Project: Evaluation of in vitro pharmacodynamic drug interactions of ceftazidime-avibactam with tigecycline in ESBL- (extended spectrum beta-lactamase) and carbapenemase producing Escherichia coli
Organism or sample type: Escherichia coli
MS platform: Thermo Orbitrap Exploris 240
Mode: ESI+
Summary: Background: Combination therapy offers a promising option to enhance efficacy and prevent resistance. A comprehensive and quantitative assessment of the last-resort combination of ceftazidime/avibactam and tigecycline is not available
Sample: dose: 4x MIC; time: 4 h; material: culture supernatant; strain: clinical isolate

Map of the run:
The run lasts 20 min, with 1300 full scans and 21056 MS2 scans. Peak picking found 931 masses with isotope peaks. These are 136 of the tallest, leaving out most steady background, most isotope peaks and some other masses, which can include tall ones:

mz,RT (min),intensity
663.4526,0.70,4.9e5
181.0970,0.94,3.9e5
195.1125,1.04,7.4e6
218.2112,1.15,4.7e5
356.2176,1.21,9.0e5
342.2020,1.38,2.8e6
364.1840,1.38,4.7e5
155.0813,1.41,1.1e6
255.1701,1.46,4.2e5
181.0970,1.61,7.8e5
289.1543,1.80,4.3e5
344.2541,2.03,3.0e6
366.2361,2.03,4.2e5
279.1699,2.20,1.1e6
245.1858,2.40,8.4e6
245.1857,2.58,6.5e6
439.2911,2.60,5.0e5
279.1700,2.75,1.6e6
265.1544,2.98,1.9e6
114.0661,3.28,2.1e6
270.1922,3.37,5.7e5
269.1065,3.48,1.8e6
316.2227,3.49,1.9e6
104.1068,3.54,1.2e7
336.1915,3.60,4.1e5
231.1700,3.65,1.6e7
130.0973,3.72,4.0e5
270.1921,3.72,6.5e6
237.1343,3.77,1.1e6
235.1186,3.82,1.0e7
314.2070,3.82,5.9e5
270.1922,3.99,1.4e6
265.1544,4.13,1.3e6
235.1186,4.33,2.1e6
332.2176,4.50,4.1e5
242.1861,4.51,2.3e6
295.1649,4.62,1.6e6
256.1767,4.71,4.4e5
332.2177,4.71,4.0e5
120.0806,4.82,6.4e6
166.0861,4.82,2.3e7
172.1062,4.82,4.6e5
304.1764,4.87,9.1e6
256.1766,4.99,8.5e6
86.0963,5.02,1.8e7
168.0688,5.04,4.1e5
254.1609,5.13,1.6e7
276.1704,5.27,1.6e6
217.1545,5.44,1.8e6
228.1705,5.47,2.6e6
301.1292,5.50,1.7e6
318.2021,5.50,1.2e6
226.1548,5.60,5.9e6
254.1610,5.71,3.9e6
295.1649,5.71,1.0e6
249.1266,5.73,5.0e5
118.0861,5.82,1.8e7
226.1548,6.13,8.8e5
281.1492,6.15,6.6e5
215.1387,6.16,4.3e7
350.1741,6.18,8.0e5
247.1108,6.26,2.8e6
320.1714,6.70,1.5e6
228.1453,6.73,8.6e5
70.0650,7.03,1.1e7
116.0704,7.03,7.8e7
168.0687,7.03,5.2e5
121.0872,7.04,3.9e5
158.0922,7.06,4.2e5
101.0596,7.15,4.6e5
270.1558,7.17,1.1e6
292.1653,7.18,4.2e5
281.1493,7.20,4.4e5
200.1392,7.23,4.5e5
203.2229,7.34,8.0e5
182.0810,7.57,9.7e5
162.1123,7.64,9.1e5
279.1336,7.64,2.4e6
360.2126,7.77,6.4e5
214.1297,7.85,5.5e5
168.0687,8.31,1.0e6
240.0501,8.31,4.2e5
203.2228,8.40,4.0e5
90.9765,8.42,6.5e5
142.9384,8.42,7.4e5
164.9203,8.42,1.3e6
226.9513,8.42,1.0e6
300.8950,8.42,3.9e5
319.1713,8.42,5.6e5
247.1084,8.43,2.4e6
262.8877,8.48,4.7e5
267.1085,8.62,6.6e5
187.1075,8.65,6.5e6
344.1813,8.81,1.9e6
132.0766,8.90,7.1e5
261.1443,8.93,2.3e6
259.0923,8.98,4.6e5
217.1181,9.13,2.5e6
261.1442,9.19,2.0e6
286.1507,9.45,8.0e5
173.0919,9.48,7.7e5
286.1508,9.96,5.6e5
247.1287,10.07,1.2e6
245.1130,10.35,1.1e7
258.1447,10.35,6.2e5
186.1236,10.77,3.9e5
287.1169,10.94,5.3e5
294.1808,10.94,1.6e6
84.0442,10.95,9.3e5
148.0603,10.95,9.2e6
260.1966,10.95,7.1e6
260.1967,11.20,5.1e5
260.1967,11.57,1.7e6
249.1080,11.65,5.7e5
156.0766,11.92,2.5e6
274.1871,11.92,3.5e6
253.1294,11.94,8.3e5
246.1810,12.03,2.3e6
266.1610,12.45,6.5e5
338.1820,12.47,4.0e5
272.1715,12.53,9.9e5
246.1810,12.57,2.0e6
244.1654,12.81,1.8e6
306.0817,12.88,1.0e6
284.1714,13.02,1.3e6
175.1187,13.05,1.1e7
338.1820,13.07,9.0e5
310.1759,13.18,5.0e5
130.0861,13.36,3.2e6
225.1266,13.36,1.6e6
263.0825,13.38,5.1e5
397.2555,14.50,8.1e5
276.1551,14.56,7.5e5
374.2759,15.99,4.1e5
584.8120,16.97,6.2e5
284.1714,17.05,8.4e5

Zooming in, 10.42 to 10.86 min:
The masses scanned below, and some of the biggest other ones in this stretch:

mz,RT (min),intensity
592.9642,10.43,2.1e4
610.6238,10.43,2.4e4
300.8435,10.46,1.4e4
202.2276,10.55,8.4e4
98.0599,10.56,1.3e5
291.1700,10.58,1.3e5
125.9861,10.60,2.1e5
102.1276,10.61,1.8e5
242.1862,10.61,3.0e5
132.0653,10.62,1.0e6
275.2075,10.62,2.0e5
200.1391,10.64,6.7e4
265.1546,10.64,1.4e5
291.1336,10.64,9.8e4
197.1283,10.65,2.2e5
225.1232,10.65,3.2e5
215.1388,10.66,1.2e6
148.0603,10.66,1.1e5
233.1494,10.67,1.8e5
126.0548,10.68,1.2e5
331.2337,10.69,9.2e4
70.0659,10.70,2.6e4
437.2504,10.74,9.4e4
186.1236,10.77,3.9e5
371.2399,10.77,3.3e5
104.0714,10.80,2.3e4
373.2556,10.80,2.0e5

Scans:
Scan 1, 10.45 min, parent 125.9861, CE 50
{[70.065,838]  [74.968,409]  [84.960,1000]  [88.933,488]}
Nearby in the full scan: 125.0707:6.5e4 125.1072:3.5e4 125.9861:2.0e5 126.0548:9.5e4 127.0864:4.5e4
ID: Likely inorganic or metal-containing ion. Confidence 0.65.

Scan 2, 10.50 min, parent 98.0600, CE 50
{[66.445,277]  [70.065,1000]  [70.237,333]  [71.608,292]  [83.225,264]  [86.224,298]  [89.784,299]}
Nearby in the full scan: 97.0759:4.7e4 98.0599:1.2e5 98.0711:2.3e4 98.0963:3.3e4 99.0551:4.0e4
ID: Composition C5H8NO+; not identified further. Another ion of the same compound would help confirm this.

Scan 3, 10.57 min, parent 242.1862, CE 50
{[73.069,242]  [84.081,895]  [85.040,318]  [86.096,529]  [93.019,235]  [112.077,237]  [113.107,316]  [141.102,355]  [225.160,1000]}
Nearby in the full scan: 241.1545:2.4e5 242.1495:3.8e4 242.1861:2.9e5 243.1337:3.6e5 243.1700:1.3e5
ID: C12H24N3O2+; most likely C12H23N3O2 as [M+H]+. No structure assigned. Confidence 0.73.
Candidates for C12H23N3O2 [M+H]+, with the chance of each:
  3-(4-aminobutyl)-6-(2-methylpropyl)piperazine-2,5-dione, CC(C)CC1NC(=O)C(CCCCN)NC1=O (34%)
  3-(4-aminobutyl)-6-[(2S)-butan-2-yl]piperazine-2,5-dione, CCC(C)C1NC(=O)C(CCCCN)NC1=O (in silico) (12%)
  something else (54%)
Annotated peaks:
  m/z 84.081 C5H10N+
  m/z 85.040 C3H5N2O+
  m/z 86.096 C5H12N+
  m/z 112.077 C6H10NO+
  m/z 113.107 C6H13N2+
  m/z 141.102 C7H13N2O+
  m/z 225.160 C12H21N2O2+ (loss of NH3)

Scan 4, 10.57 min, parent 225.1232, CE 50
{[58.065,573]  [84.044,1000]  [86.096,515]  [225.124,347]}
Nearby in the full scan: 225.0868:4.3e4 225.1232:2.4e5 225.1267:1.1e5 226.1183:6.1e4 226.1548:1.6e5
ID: Composition C11H17N2O3+; not identified further. Confidence 0.97.
Annotated peaks:
  m/z 58.065 C3H8N+
  m/z 84.044 C4H6NO+
  m/z 86.096 C5H12N+
  m/z 225.124 precursor

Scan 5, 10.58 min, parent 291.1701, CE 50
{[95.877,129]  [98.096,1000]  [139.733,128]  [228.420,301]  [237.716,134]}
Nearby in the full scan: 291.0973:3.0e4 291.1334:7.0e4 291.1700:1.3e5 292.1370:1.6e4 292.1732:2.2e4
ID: [M+H]+ of C16H22N2O3; best candidate, uncertain: ethyl piperidinoacetylaminobenzoate, CCOC(=O)c1ccc(NC(=O)CN2CCCCC2)cc1. Confidence 0.58. Likely class: Benzene and substituted derivatives. This scan alone may not settle the call.
Candidates for C16H22N2O3 [M+H]+, with the chance of each:
  ethyl piperidinoacetylaminobenzoate, CCOC(=O)c1ccc(NC(=O)CN2CCCCC2)cc1 (58%)
  CN1CCCCC1C(=O)NC(Cc1ccccc1)C(=O)O (5%)
  something else (37%)
Annotated peaks:
  m/z 98.096 C6H12N+

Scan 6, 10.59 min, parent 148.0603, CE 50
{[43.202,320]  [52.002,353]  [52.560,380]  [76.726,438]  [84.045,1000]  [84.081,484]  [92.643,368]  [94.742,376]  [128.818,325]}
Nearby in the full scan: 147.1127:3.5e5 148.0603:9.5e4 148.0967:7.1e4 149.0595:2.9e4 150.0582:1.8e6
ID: C5H10NO4+; most likely C5H9NO4 as [M+H]+. No structure assigned. Much of the strong signal is not assigned to this ion. The spectrum may be mixed.

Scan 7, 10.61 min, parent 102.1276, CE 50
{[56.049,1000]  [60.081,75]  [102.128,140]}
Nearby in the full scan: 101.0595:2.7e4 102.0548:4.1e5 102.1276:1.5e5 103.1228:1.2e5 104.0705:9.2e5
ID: Composition C6H16N+; not identified further. The spectrum may be mixed.

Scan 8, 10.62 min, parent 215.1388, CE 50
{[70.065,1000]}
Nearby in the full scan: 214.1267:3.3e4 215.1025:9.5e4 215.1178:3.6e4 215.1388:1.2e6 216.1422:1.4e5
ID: Ion formula probably C10H19N2O3+. Confidence 0.89. Likely class: Carboxylic acids and derivatives.
Annotated peaks:
  m/z 70.065 C4H8N+

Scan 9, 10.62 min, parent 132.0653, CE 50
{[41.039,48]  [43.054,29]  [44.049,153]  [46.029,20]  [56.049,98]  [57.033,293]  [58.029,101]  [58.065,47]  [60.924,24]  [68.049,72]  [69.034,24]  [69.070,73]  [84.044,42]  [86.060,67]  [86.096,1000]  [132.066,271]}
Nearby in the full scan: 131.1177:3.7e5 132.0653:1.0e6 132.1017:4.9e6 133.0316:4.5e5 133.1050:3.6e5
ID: Composition C5H10NO3+; not identified further. Much of the strong signal is not assigned to this ion. The spectrum may be mixed.

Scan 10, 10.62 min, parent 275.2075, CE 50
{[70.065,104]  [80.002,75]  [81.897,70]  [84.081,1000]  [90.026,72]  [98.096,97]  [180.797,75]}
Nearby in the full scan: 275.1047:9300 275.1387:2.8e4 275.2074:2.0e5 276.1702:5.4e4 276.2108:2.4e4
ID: C12H27N4O3+; most likely C12H26N4O3 as [M+H]+. No structure assigned. Confidence 0.79. Likely class: Carboxylic acids and derivatives.
Annotated peaks:
  m/z 70.065 C4H8N+
  m/z 84.081 C5H10N+
  m/z 98.096 C6H12N+

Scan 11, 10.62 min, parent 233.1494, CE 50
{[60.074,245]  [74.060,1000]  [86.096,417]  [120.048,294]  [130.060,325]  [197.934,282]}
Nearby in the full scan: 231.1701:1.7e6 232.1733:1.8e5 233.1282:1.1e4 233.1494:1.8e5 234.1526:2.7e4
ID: Ion formula probably C10H21N2O4+. Confidence 0.77.
Annotated peaks:
  m/z 74.060 C3H8NO+
  m/z 86.096 C5H12N+

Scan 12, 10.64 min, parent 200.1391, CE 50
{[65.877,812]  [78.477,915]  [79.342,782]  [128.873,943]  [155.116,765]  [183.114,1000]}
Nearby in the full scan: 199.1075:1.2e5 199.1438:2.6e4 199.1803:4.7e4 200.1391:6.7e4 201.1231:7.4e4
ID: Ion formula probably C9H18N3O2+. Much of the strong signal is not assigned to this ion.

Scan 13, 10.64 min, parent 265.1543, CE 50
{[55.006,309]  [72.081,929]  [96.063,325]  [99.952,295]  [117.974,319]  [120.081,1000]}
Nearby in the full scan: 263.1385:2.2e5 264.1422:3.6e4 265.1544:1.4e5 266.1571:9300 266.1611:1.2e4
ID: Ion formula probably C14H21N2O3+. Confidence 0.57. Likely class: Carboxylic acids and derivatives.
Candidates for C14H20N2O3 [M+H]+, with the chance of each:
  Valylphenylalanine, CC(C)C(N)C(=O)NC(Cc1ccccc1)C(=O)O (16%)
  something else (84%)
Annotated peaks:
  m/z 72.081 C4H10N+
  m/z 120.081 C8H10N+

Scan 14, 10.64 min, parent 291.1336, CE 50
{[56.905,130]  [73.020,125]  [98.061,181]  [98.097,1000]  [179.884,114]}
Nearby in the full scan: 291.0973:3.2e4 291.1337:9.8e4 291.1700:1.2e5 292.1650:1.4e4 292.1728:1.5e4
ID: C15H19N2O4+; most likely C15H18N2O4 as [M+H]+. No structure assigned. This scan alone may not settle the call. Confidence 0.82. The spectrum may be mixed.
Annotated peaks:
  m/z 98.061 C5H8NO+
  m/z 98.097 C6H12N+

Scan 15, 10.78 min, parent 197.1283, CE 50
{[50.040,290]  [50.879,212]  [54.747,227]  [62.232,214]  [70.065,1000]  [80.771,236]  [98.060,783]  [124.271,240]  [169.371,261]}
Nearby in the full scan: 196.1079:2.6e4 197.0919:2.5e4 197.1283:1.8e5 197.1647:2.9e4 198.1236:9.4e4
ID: C10H17N2O2+; most likely C10H16N2O2 as [M+H]+. No structure assigned. Confidence 0.74.
Annotated peaks:
  m/z 70.065 C4H8N+
  m/z 98.060 C5H8NO+ (loss of C5H9NO)

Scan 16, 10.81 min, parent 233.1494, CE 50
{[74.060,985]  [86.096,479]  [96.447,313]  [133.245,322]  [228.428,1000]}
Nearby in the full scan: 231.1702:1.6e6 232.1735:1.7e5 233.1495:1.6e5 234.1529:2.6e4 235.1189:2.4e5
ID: C10H21N2O4+; most likely C10H20N2O4 as [M+H]+. No structure assigned. Much of the strong signal is not assigned to this ion.

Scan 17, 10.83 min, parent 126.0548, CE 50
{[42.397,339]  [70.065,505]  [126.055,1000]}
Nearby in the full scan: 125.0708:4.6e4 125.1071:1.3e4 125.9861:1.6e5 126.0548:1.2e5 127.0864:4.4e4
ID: Ion formula probably C6H8NO2+. This scan alone may not settle the call. Confidence 0.71. The spectrum may be mixed.
Annotated peaks:
  m/z 70.065 C4H8N+ (loss of C2O2)
  m/z 126.055 precursor

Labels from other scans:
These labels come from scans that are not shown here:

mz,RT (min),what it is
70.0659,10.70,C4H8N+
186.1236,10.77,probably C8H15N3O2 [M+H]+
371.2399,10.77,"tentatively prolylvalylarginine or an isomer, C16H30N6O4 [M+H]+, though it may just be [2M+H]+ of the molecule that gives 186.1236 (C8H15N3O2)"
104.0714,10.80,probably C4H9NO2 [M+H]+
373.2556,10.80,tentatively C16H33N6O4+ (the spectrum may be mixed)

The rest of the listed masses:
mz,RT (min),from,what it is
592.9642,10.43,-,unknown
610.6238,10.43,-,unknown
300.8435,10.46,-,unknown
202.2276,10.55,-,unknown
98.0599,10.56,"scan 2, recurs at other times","probably C5H8NO+ (perhaps background, or a peak's tail)"
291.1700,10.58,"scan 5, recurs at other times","tentatively ethyl piperidinoacetylaminobenzoate, C16H22N2O3 [M+H]+ (perhaps background, or a peak's tail)"
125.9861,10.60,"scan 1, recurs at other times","probably an inorganic or metal-containing ion (perhaps background, or a peak's tail)"
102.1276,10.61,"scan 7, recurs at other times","probably C6H16N+ (the spectrum may be mixed) (perhaps background, or a peak's tail)"
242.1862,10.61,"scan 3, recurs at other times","probably C12H23N3O2 [M+H]+ (perhaps background, or a peak's tail)"
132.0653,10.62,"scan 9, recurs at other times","probably C5H10NO3+ (the spectrum may be mixed) (perhaps background, or a peak's tail)"
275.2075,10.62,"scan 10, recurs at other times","probably C12H26N4O3 [M+H]+ (perhaps background, or a peak's tail)"
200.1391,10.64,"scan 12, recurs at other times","tentatively C9H18N3O2+ (the spectrum may be mixed) (perhaps background, or a peak's tail)"
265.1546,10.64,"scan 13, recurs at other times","tentatively C14H21N2O3+ (perhaps background, or a peak's tail)"
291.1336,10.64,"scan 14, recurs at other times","probably C15H18N2O4 [M+H]+ (the spectrum may be mixed) (perhaps background, or a peak's tail)"
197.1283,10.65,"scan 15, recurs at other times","probably C10H16N2O2 [M+H]+ (perhaps background, or a peak's tail)"
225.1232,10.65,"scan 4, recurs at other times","C11H17N2O3+ (perhaps background, or a peak's tail)"
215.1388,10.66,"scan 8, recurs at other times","tentatively C10H19N2O3+ (perhaps background, or a peak's tail)"
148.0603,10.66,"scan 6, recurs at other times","probably C5H9NO4 [M+H]+ (the spectrum may be mixed) (perhaps background, or a peak's tail)"
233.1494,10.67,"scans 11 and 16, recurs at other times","probably C10H20N2O4 [M+H]+ (the spectrum may be mixed) (perhaps background, or a peak's tail)"
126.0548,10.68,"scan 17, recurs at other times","tentatively C6H8NO2+ (the spectrum may be mixed) (perhaps background, or a peak's tail)"
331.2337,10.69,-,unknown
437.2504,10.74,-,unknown